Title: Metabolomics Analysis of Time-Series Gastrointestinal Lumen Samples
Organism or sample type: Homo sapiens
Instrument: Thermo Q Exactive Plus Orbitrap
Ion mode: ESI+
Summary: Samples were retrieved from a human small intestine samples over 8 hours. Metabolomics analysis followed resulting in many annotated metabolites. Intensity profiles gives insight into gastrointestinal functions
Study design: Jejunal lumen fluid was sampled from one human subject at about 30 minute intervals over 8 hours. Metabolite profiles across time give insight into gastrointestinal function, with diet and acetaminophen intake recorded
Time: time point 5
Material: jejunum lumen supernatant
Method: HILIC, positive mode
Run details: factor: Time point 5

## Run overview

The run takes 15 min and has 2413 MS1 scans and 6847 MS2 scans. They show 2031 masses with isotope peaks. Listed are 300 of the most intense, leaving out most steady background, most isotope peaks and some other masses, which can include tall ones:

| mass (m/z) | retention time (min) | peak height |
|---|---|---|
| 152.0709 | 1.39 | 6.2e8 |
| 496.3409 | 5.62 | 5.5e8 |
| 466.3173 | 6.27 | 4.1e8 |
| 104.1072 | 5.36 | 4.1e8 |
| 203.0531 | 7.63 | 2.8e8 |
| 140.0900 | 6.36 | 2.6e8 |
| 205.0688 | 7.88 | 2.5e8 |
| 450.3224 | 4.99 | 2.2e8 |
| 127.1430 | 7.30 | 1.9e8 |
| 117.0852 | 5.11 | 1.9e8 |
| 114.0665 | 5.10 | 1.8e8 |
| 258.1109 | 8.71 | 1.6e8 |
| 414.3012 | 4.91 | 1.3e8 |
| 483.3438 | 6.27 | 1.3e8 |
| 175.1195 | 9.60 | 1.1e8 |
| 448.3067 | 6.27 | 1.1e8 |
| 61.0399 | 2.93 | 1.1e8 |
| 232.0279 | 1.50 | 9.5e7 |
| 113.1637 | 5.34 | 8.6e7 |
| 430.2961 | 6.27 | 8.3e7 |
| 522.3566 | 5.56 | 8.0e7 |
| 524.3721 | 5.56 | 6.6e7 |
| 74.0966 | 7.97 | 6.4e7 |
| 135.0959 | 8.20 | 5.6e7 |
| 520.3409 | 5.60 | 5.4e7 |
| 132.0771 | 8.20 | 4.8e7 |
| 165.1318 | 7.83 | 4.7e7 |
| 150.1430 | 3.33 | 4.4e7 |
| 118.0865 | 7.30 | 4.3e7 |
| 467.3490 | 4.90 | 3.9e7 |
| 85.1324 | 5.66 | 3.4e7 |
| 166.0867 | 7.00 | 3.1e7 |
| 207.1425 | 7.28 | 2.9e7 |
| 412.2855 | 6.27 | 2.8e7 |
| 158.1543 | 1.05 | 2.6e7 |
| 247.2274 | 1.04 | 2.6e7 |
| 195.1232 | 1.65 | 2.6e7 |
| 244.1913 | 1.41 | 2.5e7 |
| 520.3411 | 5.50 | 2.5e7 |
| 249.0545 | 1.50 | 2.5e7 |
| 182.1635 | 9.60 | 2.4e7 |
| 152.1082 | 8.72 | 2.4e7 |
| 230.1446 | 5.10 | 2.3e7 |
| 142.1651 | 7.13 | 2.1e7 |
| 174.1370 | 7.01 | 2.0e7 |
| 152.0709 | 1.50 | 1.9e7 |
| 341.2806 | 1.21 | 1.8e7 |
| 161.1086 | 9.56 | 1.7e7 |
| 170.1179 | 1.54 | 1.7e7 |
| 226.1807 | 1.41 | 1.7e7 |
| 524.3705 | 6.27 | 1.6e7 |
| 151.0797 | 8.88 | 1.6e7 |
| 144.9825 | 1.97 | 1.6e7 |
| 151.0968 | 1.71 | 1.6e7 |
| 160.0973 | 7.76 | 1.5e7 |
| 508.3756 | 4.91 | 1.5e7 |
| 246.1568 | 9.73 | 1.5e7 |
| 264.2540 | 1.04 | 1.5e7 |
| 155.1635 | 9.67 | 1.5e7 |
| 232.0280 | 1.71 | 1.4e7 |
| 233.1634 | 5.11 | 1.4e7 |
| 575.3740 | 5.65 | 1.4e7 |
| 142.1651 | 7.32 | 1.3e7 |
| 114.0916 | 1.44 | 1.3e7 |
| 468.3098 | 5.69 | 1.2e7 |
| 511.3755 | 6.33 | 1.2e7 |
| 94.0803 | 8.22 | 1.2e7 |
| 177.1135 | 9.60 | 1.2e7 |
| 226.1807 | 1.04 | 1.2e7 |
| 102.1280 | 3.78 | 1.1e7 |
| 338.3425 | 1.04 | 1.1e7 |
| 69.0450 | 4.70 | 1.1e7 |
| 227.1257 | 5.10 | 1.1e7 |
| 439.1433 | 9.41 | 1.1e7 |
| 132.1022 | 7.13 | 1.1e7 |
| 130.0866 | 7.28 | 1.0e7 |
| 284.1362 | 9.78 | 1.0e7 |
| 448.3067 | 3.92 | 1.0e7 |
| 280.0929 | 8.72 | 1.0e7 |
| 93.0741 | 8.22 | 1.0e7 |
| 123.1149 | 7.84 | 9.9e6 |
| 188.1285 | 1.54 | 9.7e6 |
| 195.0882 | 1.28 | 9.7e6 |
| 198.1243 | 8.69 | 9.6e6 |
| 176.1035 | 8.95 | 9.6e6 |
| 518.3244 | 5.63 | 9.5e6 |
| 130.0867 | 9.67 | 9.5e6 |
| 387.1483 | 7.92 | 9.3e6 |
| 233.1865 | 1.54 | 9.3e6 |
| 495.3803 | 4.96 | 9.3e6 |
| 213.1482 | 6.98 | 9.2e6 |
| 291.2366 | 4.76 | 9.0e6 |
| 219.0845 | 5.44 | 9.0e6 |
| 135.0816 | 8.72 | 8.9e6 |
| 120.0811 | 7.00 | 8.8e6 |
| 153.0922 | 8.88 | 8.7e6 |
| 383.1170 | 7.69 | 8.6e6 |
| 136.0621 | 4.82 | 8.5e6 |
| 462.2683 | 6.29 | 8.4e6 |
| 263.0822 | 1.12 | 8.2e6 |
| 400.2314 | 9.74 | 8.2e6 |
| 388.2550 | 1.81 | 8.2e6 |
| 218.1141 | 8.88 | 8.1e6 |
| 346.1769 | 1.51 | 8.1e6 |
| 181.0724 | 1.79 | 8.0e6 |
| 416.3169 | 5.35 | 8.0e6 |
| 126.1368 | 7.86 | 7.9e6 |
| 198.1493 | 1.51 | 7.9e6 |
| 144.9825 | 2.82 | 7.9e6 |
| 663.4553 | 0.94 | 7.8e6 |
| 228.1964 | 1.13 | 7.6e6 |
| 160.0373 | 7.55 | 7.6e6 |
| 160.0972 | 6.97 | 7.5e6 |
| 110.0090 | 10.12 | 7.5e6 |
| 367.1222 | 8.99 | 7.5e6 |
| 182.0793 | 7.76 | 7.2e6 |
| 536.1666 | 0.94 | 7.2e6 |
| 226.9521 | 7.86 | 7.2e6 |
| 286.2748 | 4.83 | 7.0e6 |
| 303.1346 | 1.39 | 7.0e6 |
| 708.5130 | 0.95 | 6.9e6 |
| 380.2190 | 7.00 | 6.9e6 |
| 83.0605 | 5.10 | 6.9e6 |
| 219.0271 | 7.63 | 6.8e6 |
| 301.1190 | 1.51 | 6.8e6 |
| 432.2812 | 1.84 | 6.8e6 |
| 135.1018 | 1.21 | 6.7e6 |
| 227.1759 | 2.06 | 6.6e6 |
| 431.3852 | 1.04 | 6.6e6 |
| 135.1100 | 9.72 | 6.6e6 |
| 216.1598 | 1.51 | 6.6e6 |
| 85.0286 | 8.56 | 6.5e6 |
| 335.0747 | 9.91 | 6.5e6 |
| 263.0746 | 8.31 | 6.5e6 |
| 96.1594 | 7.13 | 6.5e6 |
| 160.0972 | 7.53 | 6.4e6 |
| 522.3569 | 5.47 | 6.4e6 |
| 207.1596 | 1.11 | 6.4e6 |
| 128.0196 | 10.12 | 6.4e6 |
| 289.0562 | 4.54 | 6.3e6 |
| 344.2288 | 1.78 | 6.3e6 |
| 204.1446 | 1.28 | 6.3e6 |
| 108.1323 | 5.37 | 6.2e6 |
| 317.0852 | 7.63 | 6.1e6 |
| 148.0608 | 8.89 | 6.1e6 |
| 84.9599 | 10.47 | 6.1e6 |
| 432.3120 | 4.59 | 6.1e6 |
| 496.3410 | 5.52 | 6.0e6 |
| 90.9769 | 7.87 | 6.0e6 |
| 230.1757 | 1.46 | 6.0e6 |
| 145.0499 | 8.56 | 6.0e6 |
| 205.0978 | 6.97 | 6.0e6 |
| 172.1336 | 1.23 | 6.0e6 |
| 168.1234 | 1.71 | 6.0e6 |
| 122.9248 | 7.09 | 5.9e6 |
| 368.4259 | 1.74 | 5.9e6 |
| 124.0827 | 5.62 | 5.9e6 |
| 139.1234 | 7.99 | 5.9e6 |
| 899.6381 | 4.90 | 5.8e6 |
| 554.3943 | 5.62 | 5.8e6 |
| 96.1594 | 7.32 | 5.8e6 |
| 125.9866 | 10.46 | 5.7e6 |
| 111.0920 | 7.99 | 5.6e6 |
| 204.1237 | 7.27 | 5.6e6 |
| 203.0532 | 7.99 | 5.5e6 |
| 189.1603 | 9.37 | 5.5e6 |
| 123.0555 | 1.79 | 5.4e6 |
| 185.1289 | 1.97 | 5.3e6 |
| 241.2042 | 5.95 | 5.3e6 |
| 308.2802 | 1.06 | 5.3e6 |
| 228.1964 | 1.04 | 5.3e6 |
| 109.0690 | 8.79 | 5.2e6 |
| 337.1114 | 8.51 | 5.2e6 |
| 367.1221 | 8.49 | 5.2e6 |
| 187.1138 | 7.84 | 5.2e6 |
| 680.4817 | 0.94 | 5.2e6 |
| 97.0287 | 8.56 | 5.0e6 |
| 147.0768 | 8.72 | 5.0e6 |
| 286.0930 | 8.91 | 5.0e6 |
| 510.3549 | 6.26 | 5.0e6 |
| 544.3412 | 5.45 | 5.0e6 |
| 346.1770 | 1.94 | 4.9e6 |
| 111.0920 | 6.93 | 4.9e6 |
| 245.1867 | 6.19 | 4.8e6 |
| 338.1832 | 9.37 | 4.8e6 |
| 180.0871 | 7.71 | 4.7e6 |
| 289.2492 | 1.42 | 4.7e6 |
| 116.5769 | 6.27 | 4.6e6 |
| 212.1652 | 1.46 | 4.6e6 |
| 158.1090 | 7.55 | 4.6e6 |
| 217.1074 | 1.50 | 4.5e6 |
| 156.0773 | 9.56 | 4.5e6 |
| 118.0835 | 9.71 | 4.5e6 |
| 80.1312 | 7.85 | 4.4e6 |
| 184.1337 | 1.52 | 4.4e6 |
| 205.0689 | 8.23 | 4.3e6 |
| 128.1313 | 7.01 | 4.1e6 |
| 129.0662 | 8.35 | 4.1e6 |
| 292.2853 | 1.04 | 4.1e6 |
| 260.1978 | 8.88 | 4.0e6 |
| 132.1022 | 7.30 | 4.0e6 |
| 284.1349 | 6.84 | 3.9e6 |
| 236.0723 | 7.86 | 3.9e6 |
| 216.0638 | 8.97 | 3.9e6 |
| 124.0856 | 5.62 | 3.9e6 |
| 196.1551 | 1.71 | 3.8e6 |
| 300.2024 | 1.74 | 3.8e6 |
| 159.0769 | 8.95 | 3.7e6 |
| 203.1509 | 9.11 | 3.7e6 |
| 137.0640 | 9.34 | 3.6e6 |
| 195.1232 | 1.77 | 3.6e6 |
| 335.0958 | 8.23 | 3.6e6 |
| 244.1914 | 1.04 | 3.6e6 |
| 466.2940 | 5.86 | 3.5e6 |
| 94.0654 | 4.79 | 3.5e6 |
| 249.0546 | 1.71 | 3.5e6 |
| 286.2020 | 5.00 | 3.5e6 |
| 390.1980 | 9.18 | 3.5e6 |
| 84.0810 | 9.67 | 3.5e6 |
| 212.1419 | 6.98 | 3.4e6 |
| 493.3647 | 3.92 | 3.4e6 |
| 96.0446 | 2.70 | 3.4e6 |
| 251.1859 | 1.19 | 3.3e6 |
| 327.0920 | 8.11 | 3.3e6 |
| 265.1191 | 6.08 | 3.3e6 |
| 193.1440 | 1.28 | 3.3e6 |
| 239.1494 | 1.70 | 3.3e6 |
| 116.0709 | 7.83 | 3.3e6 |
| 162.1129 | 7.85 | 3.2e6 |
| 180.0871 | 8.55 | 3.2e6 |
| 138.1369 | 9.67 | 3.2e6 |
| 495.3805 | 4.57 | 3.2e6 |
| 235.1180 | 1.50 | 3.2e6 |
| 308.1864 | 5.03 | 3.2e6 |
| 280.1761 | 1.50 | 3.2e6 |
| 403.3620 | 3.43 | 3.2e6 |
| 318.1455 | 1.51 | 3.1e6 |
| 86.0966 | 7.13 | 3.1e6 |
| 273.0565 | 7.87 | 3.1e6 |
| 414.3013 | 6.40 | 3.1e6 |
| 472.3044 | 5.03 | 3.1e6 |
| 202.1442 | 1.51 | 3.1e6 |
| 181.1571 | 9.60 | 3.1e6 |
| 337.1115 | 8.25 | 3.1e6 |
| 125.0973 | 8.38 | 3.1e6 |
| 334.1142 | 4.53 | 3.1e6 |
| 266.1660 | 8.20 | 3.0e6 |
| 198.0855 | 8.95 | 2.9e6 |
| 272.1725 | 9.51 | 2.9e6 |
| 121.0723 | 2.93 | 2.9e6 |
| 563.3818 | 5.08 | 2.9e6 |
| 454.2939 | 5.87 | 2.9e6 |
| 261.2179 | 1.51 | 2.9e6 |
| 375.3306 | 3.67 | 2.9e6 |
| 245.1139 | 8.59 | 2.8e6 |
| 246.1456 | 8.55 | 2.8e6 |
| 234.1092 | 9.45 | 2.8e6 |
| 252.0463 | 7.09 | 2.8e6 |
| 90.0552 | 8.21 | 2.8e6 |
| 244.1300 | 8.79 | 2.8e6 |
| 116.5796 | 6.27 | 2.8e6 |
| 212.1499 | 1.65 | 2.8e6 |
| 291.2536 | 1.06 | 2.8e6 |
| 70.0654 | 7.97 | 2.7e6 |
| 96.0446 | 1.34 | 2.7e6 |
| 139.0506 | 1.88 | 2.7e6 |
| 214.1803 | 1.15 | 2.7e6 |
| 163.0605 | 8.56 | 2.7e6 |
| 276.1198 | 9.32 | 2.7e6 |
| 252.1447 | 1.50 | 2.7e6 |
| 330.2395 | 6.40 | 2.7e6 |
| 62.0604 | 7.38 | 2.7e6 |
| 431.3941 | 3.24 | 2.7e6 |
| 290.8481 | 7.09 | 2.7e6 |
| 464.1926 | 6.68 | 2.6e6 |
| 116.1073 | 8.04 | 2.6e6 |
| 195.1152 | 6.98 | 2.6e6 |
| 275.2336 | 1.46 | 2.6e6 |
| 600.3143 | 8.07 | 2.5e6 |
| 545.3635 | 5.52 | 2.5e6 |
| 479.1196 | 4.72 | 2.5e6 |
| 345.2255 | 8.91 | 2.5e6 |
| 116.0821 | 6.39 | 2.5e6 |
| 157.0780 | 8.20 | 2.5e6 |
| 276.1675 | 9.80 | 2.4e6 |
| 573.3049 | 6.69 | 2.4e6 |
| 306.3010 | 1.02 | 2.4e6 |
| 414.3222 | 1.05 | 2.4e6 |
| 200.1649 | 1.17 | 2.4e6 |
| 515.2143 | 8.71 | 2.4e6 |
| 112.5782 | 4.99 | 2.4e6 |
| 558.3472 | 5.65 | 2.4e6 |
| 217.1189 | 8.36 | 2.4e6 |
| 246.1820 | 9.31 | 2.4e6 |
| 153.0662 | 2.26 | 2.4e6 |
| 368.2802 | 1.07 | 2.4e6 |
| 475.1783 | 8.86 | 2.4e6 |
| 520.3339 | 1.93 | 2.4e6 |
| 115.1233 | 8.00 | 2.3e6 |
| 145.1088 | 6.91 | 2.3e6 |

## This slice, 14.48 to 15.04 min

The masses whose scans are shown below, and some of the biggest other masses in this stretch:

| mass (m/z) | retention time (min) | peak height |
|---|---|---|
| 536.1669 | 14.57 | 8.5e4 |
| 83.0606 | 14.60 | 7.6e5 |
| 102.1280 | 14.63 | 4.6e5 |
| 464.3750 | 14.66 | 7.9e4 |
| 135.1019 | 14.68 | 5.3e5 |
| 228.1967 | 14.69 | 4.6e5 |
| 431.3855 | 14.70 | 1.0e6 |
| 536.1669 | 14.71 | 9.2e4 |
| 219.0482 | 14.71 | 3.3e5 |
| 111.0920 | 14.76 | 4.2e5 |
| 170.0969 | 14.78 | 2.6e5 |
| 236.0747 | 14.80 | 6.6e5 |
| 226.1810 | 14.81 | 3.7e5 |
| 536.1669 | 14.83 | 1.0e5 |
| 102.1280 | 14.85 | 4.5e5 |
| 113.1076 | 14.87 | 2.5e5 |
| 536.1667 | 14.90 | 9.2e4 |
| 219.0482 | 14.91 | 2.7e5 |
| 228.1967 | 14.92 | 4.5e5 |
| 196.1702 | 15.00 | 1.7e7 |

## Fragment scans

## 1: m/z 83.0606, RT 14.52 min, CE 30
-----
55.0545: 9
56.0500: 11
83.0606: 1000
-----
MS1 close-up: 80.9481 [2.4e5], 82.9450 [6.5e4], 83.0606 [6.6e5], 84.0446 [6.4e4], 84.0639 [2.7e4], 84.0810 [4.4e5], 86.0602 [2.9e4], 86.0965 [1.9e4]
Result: Likely formula C4H6N2 ([M+H]+, ion C4H7N2+). Estimated probability 0.93.
Candidates for C4H6N2 [M+H]+, with the chance of each: Fomepizole, Cc1cn[nH]c1: 0.35; 4-methylimidazole, Cc1cnc[nH]1: 0.05; N-methylpyrazole, Cn1cccn1: 0.04; 5-methyl-1H-pyrazole, Cc1ccn[nH]1: 0.03; 1-Methylimidazole, Cn1ccnc1: 0.03; none of these: 0.50
Peak formulas, by exact mass: 83.0606 C4H7N2+ (precursor); 56.0500 C3H6N+ (loss of HCN)

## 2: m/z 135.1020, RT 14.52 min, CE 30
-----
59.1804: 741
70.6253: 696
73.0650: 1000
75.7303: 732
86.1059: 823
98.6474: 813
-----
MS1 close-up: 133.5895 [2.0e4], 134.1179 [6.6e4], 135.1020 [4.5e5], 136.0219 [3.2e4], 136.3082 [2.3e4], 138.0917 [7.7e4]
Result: The ion is C6H15O3+. A better scan would help confirm this. Some main peaks are unassigned, so the spectrum may be mixed.

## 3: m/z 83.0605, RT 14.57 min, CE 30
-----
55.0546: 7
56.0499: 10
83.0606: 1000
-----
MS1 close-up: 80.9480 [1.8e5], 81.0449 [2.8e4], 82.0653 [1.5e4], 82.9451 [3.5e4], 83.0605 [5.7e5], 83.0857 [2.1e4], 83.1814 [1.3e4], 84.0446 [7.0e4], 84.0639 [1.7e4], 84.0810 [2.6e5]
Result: Likely formula C4H6N2 ([M+H]+, ion C4H7N2+). Estimated probability 0.93.
Candidates for C4H6N2 [M+H]+, with the chance of each: Fomepizole, Cc1cn[nH]c1: 0.35; 4-methylimidazole, Cc1cnc[nH]1: 0.05; N-methylpyrazole, Cn1cccn1: 0.04; 5-methyl-1H-pyrazole, Cc1ccn[nH]1: 0.03; 1-Methylimidazole, Cn1ccnc1: 0.03; none of these: 0.50
Peak formulas, by exact mass: 83.0606 C4H7N2+ (precursor); 56.0499 C3H6N+ (loss of HCN)

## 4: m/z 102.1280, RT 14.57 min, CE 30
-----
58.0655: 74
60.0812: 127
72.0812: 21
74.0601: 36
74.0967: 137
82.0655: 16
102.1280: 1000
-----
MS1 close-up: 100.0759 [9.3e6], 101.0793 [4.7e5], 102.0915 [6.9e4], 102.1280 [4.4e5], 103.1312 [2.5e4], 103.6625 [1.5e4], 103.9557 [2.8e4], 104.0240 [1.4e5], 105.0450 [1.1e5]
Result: The ion is C6H16N+. Estimated probability 1.00. Likely class: Organonitrogen compounds.
Peak formulas, by exact mass: 102.1280 C6H16N+ (precursor); 74.0967 C4H12N+ (loss of C2H4); 72.0812 C4H10N+ (loss of C2H6); 60.0812 C3H10N+ (loss of C3H6); 58.0655 C3H8N+ (loss of C3H8)

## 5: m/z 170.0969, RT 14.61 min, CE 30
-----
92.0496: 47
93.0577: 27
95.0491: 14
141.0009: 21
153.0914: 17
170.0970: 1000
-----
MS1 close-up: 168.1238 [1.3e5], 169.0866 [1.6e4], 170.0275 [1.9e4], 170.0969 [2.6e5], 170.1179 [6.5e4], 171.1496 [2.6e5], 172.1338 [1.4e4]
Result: The ion is C12H12N+. Estimated probability 1.00. Likely class: Benzene and substituted derivatives.
Peak formulas, by exact mass: 170.0970 C12H12N+ (precursor); 93.0577 C6H7N+•; 92.0496 C6H6N+ (loss of C6H6)

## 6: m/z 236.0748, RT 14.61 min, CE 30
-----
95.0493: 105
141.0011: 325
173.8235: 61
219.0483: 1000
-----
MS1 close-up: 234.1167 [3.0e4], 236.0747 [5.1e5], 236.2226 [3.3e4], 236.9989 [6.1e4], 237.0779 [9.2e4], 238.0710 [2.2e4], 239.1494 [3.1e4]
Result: Diphenylsulfone, O=S(=O)(c1ccccc1)c1ccccc1; C12H10O2S, [M+NH4]+. No standard was run. Estimated probability 0.95. Likely class: Benzene and substituted derivatives.
Candidates for C12H10O2S [M+NH4]+, with the chance of each: Diphenylsulfone, O=S(=O)(c1ccccc1)c1ccccc1: 0.95; none of these: 0.05
Peak formulas, by exact mass: 219.0483 C12H11O2S+ (loss of NH3); 141.0011 C6H5O2S+ (loss of C6H9N); 95.0493 C6H7O+ (loss of C6H7NOS)

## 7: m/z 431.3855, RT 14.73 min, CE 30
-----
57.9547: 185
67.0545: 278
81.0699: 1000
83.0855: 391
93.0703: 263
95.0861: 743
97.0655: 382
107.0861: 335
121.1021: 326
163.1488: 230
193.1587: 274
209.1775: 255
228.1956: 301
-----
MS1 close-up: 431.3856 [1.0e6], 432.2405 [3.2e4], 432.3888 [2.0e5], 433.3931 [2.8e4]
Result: Precursor ion composition C24H51N2O4+; no structure assigned.
Peak formulas, by exact mass: 228.1956 C13H26NO2+; 193.1587 C13H21O+; 163.1488 C12H19+; 121.1021 C9H13+; 107.0861 C8H11+; 97.0655 C6H9O+; 95.0861 C7H11+; 93.0703 C7H9+; 83.0855 C6H11+; 81.0699 C6H9+; 67.0545 C5H7+

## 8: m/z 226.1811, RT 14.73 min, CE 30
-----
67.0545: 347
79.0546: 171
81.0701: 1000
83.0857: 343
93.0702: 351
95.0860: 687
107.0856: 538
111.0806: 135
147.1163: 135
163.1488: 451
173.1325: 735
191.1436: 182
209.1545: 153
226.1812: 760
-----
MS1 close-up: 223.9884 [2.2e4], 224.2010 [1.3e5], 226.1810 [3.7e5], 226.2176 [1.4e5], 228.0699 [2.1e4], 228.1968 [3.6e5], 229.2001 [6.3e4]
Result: The ion is C13H24NO2+. Estimated probability 1.00.
Peak formulas, by exact mass: 226.1812 C13H24NO2+ (precursor); 209.1545 C13H21O2+ (loss of NH3); 191.1436 C13H19O+ (loss of H2O + NH3); 173.1325 C13H17+ (loss of 2 H2O + NH3); 163.1488 C12H19+ (loss of CH5NO2); 147.1163 C11H15+; 111.0806 C7H11O+ (loss of C6H13NO); 107.0856 C8H11+ (loss of C5H13NO2); 95.0860 C7H11+ (loss of C6H13NO2); 93.0702 C7H9+ (loss of C6H15NO2); 83.0857 C6H11+ (loss of C7H13NO2); 81.0701 C6H9+ (loss of C7H15NO2); 79.0546 C6H7+ (loss of C7H17NO2); 67.0545 C5H7+ (loss of C8H17NO2)

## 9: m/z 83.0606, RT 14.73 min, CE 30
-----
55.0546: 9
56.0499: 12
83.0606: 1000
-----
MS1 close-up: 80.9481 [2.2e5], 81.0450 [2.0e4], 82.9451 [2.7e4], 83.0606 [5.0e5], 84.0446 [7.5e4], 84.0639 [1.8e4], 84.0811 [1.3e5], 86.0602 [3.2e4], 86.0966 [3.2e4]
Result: Likely formula C4H6N2 ([M+H]+, ion C4H7N2+). Estimated probability 0.93.
Candidates for C4H6N2 [M+H]+, with the chance of each: Fomepizole, Cc1cn[nH]c1: 0.35; 4-methylimidazole, Cc1cnc[nH]1: 0.05; N-methylpyrazole, Cn1cccn1: 0.04; 5-methyl-1H-pyrazole, Cc1ccn[nH]1: 0.03; 1-Methylimidazole, Cn1ccnc1: 0.03; none of these: 0.50
Peak formulas, by exact mass: 83.0606 C4H7N2+ (precursor); 56.0499 C3H6N+ (loss of HCN)

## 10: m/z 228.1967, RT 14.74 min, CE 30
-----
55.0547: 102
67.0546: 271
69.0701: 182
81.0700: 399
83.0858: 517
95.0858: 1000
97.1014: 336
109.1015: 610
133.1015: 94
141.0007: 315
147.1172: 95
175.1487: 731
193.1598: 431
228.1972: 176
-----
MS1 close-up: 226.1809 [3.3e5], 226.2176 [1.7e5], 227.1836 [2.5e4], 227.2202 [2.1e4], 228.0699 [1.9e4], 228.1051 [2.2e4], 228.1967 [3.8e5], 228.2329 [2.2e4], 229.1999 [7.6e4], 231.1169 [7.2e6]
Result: The ion is C13H26NO2+. Estimated probability 1.00. Likely class: Fatty Acyls.
Peak formulas, by exact mass: 228.1972 C13H26NO2+ (precursor); 193.1598 C13H21O+ (loss of H2O + NH3); 175.1487 C13H19+ (loss of 2 H2O + NH3); 147.1172 C11H15+; 133.1015 C10H13+; 109.1015 C8H13+ (loss of C5H13NO2); 97.1014 C7H13+ (loss of C6H13NO2); 95.0858 C7H11+ (loss of C6H15NO2); 83.0858 C6H11+ (loss of C7H15NO2); 81.0700 C6H9+ (loss of C7H17NO2); 69.0701 C5H9+ (loss of C8H17NO2); 67.0546 C5H7+ (loss of C8H19NO2); 55.0547 C4H7+ (loss of C9H19NO2)

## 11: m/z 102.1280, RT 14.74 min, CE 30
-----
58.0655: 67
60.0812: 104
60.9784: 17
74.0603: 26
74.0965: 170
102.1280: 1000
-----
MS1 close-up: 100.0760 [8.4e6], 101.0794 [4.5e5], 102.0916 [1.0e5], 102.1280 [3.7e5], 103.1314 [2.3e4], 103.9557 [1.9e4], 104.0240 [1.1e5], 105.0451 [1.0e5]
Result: The ion is C6H16N+. Estimated probability 1.00.
Peak formulas, by exact mass: 102.1280 C6H16N+ (precursor); 74.0965 C4H12N+ (loss of C2H4); 60.0812 C3H10N+ (loss of C3H6); 58.0655 C3H8N+ (loss of C3H8)

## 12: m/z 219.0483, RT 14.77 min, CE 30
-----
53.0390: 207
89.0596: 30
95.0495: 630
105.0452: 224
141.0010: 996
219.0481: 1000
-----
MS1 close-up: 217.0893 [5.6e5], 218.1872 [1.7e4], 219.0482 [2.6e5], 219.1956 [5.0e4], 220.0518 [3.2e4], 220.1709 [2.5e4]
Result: Likely formula C12H10O2S ([M+H]+, ion C12H11O2S+). Estimated probability 1.00.
Candidates for C12H10O2S [M+H]+, with the chance of each: Diphenylsulfone, O=S(=O)(c1ccccc1)c1ccccc1: 0.47; none of these: 0.53
Peak formulas, by exact mass: 219.0481 C12H11O2S+ (precursor); 141.0010 C6H5O2S+ (loss of C6H6); 95.0495 C6H7O+ (loss of C6H4OS); 53.0390 C4H5+ (loss of C8H6O2S)

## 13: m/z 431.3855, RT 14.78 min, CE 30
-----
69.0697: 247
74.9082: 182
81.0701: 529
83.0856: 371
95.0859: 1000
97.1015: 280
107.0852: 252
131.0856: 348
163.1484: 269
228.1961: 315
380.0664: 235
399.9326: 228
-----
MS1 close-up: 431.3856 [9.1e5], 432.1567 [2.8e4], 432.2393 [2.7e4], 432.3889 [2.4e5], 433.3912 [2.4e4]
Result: Precursor ion composition C24H51N2O4+; no structure assigned.
Peak formulas, by exact mass: 228.1961 C13H26NO2+; 163.1484 C12H19+; 131.0856 C10H11+; 107.0852 C8H11+; 97.1015 C7H13+; 95.0859 C7H11+; 83.0856 C6H11+; 81.0701 C6H9+; 69.0697 C5H9+

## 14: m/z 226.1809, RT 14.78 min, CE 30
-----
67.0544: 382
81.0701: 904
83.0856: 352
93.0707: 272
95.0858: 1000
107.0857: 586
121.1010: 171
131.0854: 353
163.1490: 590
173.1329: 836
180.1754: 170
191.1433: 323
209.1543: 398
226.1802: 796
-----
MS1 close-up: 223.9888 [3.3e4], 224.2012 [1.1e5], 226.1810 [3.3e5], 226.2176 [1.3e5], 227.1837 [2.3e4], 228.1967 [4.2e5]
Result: The ion is C13H24NO2+. Estimated probability 0.99.
Peak formulas, by exact mass: 226.1802 C13H24NO2+ (precursor); 209.1543 C13H21O2+ (loss of NH3); 191.1433 C13H19O+ (loss of H2O + NH3); 180.1754 C12H22N+ (loss of CH2O2); 173.1329 C13H17+ (loss of 2 H2O + NH3); 163.1490 C12H19+ (loss of CH5NO2); 131.0854 C10H11+; 121.1010 C9H13+ (loss of C4H11NO2); 107.0857 C8H11+ (loss of C5H13NO2); 95.0858 C7H11+ (loss of C6H13NO2); 93.0707 C7H9+ (loss of C6H15NO2); 83.0856 C6H11+ (loss of C7H13NO2); 81.0701 C6H9+ (loss of C7H15NO2); 67.0544 C5H7+ (loss of C8H17NO2)

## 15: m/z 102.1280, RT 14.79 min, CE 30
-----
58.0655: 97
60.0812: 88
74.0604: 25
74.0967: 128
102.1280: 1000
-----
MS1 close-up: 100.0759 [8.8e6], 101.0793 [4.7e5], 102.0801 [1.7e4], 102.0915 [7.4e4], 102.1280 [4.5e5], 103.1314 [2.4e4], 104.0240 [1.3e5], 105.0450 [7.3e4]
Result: The ion is C6H16N+. Estimated probability 1.00. Likely class: Organonitrogen compounds.
Peak formulas, by exact mass: 102.1280 C6H16N+ (precursor); 74.0967 C4H12N+ (loss of C2H4); 60.0812 C3H10N+ (loss of C3H6); 58.0655 C3H8N+ (loss of C3H8)

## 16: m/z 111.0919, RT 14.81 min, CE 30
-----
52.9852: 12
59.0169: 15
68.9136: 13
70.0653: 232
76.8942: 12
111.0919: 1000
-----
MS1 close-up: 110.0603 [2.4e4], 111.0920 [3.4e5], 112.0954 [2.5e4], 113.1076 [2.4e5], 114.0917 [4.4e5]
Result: The ion is C6H11N2+. Estimated probability 0.99.
Peak formulas, by exact mass: 111.0919 C6H11N2+ (precursor); 70.0653 C4H8N+ (loss of C2H3N)

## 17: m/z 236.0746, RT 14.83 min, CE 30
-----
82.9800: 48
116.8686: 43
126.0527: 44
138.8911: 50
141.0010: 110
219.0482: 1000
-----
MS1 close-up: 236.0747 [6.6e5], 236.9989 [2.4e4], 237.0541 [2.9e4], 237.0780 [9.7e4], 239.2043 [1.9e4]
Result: The ion is C12H14NO2S+. Estimated probability 0.96.
Peak formulas, by exact mass: 219.0482 C12H11O2S+ (loss of NH3); 141.0010 C6H5O2S+ (loss of C6H9N)

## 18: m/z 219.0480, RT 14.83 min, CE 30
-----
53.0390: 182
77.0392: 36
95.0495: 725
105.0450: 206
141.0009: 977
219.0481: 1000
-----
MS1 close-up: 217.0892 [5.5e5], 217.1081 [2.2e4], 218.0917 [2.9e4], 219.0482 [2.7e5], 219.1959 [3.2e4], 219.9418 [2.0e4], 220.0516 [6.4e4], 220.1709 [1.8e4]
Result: Likely formula C12H10O2S ([M+H]+, ion C12H11O2S+). Estimated probability 1.00. Likely class: Benzene and substituted derivatives.
Candidates for C12H10O2S [M+H]+, with the chance of each: Diphenylsulfone, O=S(=O)(c1ccccc1)c1ccccc1: 0.47; none of these: 0.53
Peak formulas, by exact mass: 219.0481 C12H11O2S+ (precursor); 141.0009 C6H5O2S+ (loss of C6H6); 95.0495 C6H7O+ (loss of C6H4OS); 53.0390 C4H5+ (loss of C8H6O2S)

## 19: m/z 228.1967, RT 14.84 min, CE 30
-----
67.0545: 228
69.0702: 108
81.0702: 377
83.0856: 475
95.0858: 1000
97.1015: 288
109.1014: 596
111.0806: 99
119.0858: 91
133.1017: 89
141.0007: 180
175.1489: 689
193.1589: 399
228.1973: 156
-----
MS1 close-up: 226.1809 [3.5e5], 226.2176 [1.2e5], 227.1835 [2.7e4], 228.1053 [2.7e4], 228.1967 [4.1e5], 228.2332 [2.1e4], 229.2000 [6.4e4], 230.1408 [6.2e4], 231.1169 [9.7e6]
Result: The ion is C13H26NO2+. Estimated probability 1.00.
Peak formulas, by exact mass: 228.1973 C13H26NO2+ (precursor); 193.1589 C13H21O+ (loss of H2O + NH3); 175.1489 C13H19+ (loss of 2 H2O + NH3); 133.1017 C10H13+; 119.0858 C9H11+; 111.0806 C7H11O+ (loss of C6H15NO); 109.1014 C8H13+ (loss of C5H13NO2); 97.1015 C7H13+ (loss of C6H13NO2); 95.0858 C7H11+ (loss of C6H15NO2); 83.0856 C6H11+ (loss of C7H15NO2); 81.0702 C6H9+ (loss of C7H17NO2); 69.0702 C5H9+ (loss of C8H17NO2); 67.0545 C5H7+ (loss of C8H19NO2)

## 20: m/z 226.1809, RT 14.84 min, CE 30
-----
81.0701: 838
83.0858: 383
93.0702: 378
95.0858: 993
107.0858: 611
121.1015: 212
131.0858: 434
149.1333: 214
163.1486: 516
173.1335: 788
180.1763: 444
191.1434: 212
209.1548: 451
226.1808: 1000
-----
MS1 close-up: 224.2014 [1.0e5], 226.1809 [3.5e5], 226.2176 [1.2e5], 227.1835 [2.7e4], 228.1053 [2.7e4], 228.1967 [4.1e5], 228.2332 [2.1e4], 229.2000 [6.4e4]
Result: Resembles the [M+H-H2O]+ spectrum of Brassylic acid (O=C(O)CCCCCCCCCCCC(=O)O, m/z 227.1642); the precursor differs by +HN -O. That gives C13H24NO2+. Most simply O replaced by NH (such as acid to amide), position undetermined. The scaffold is a hypothesis.
Peak formulas, by exact mass: 226.1808 C13H24NO2+ (precursor); 209.1548 C13H21O2+ (loss of NH3); 191.1434 C13H19O+ (loss of H2O + NH3); 173.1335 C13H17+ (loss of 2 H2O + NH3); 163.1486 C12H19+ (loss of CH5NO2); 149.1333 C11H17+ (loss of C2H7NO2); 131.0858 C10H11+; 121.1015 C9H13+ (loss of C4H11NO2); 107.0858 C8H11+ (loss of C5H13NO2); 95.0858 C7H11+ (loss of C6H13NO2); 93.0702 C7H9+ (loss of C6H15NO2); 83.0858 C6H11+ (loss of C7H13NO2); 81.0701 C6H9+ (loss of C7H15NO2)

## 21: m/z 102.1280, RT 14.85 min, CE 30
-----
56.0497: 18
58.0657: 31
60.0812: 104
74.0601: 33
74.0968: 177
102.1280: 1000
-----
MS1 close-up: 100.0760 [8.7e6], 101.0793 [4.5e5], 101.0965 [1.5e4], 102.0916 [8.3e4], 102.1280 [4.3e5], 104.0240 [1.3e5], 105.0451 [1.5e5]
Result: The ion is C6H16N+. Estimated probability 1.00. Likely class: Organonitrogen compounds.
Peak formulas, by exact mass: 102.1280 C6H16N+ (precursor); 74.0968 C4H12N+ (loss of C2H4); 60.0812 C3H10N+ (loss of C3H6); 58.0657 C3H8N+ (loss of C3H8)

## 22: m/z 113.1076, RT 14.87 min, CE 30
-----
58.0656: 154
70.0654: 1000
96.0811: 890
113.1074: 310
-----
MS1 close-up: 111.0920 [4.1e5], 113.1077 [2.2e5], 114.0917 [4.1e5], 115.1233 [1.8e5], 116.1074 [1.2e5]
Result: Likely formula C6H12N2 ([M+H]+, ion C6H13N2+). Estimated probability 0.96.
Peak formulas, by exact mass: 113.1074 C6H13N2+ (precursor); 96.0811 C6H10N+ (loss of NH3); 70.0654 C4H8N+ (loss of C2H5N); 58.0656 C3H8N+ (loss of C3H5N)

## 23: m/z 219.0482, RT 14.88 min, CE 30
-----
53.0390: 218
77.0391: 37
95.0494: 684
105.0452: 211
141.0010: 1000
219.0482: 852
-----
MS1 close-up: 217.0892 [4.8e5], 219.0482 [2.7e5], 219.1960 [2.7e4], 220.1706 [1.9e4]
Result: Likely formula C12H10O2S ([M+H]+, ion C12H11O2S+). Estimated probability 1.00. Likely class: Benzene and substituted derivatives.
Candidates for C12H10O2S [M+H]+, with the chance of each: Diphenylsulfone, O=S(=O)(c1ccccc1)c1ccccc1: 0.47; none of these: 0.53
Peak formulas, by exact mass: 219.0482 C12H11O2S+ (precursor); 141.0010 C6H5O2S+ (loss of C6H6); 95.0494 C6H7O+ (loss of C6H4OS); 53.0390 C4H5+ (loss of C8H6O2S)

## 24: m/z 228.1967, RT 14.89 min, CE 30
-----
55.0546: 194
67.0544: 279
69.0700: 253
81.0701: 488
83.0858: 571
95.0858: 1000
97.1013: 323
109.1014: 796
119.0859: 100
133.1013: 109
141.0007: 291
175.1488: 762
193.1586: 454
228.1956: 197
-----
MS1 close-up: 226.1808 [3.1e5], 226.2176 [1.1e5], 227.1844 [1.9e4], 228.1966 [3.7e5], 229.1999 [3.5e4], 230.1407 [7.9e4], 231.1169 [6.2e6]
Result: The ion is C13H26NO2+. Estimated probability 1.00. Likely class: Fatty Acyls.
Peak formulas, by exact mass: 228.1956 C13H26NO2+ (precursor); 193.1586 C13H21O+ (loss of H2O + NH3); 175.1488 C13H19+ (loss of 2 H2O + NH3); 133.1013 C10H13+; 119.0859 C9H11+; 109.1014 C8H13+ (loss of C5H13NO2); 97.1013 C7H13+ (loss of C6H13NO2); 95.0858 C7H11+ (loss of C6H15NO2); 83.0858 C6H11+ (loss of C7H15NO2); 81.0701 C6H9+ (loss of C7H17NO2); 69.0700 C5H9+ (loss of C8H17NO2); 67.0544 C5H7+ (loss of C8H19NO2); 55.0546 C4H7+ (loss of C9H19NO2)

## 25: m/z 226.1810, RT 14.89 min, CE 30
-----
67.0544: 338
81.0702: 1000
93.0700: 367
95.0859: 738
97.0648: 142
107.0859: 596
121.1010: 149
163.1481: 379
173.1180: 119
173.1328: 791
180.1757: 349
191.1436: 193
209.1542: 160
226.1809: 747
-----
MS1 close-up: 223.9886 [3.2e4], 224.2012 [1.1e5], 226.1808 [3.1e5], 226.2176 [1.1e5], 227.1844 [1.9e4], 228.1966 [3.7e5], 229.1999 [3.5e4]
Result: The ion is C13H24NO2+. Estimated probability 0.99.
Peak formulas, by exact mass: 226.1809 C13H24NO2+ (precursor); 209.1542 C13H21O2+ (loss of NH3); 191.1436 C13H19O+ (loss of H2O + NH3); 180.1757 C12H22N+ (loss of CH2O2); 173.1328 C13H17+ (loss of 2 H2O + NH3); 163.1481 C12H19+ (loss of CH5NO2); 121.1010 C9H13+ (loss of C4H11NO2); 107.0859 C8H11+ (loss of C5H13NO2); 97.0648 C6H9O+ (loss of C7H15NO); 95.0859 C7H11+ (loss of C6H13NO2); 93.0700 C7H9+ (loss of C6H15NO2); 81.0702 C6H9+ (loss of C7H15NO2); 67.0544 C5H7+ (loss of C8H17NO2)

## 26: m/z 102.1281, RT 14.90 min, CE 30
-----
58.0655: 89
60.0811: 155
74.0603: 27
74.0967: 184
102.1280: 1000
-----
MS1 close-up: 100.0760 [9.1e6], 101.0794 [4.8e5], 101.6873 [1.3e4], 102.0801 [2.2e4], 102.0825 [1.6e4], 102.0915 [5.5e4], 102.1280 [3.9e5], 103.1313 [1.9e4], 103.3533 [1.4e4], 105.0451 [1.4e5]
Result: The ion is C6H16N+. Estimated probability 1.00.
Peak formulas, by exact mass: 102.1280 C6H16N+ (precursor); 74.0967 C4H12N+ (loss of C2H4); 60.0811 C3H10N+ (loss of C3H6); 58.0655 C3H8N+ (loss of C3H8)

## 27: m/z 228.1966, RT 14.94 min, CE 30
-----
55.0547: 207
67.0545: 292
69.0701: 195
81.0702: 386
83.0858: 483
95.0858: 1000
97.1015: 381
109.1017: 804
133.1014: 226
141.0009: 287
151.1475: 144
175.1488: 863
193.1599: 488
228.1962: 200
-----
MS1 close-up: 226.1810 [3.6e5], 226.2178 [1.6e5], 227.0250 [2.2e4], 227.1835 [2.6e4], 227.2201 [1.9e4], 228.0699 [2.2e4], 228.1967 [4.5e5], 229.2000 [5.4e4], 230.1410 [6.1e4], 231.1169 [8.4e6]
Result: The ion is C13H26NO2+. A better scan would help confirm this. Estimated probability 0.98.
Peak formulas, by exact mass: 228.1962 C13H26NO2+ (precursor); 193.1599 C13H21O+ (loss of H2O + NH3); 175.1488 C13H19+ (loss of 2 H2O + NH3); 133.1014 C10H13+; 109.1017 C8H13+ (loss of C5H13NO2); 97.1015 C7H13+ (loss of C6H13NO2); 95.0858 C7H11+ (loss of C6H15NO2); 83.0858 C6H11+ (loss of C7H15NO2); 81.0702 C6H9+ (loss of C7H17NO2); 69.0701 C5H9+ (loss of C8H17NO2); 67.0545 C5H7+ (loss of C8H19NO2); 55.0547 C4H7+ (loss of C9H19NO2)

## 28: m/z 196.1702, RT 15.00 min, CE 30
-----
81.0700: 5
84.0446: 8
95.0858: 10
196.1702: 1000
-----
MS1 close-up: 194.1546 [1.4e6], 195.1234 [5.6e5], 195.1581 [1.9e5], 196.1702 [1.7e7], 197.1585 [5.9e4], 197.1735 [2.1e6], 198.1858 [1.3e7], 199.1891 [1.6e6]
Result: The ion is C12H22NO+. Estimated probability 1.00.
Peak formulas, by exact mass: 196.1702 C12H22NO+ (precursor); 95.0858 C7H11+ (loss of C5H11NO); 84.0446 C4H6NO+ (loss of C8H16); 81.0700 C6H9+ (loss of C6H13NO)

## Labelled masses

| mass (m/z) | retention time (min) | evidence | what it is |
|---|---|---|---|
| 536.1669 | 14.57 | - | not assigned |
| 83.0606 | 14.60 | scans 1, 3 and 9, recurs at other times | probably C4H6N2 [M+H]+ (perhaps background, or a peak's tail) |
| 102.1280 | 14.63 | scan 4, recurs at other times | C6H16N+ (perhaps background, or a peak's tail) |
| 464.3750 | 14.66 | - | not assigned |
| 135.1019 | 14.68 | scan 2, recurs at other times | probably C6H15O3+ (the spectrum may be mixed) (perhaps background, or a peak's tail) |
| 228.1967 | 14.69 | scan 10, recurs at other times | C13H26NO2+ (perhaps background, or a peak's tail) |
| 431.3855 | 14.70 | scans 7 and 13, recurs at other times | C24H51N2O4+ (perhaps background, or a peak's tail) |
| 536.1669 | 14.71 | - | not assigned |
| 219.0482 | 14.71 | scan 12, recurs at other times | probably C12H10O2S [M+H]+ (perhaps background, or a peak's tail) |
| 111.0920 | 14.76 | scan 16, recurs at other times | C6H11N2+ (perhaps background, or a peak's tail) |
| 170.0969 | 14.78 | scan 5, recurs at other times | C12H12N+ (perhaps background, or a peak's tail) |
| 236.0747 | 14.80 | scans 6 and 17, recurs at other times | Diphenylsulfone, C12H10O2S [M+NH4]+, usually a lab contaminant (perhaps background, or a peak's tail) |
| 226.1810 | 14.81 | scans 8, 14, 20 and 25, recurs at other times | C13H24NO2+ (perhaps background, or a peak's tail) |
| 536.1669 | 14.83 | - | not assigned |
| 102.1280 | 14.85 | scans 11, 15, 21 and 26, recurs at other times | C6H16N+ (perhaps background, or a peak's tail) |
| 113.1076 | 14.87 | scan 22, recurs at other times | probably C6H12N2 [M+H]+ (perhaps background, or a peak's tail) |
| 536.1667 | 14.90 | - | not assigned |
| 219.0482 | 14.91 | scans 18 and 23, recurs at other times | probably C12H10O2S [M+H]+ (perhaps background, or a peak's tail) |
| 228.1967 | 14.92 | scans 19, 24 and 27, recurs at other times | C13H26NO2+ (perhaps background, or a peak's tail) |
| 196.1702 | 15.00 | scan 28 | C12H22NO+ |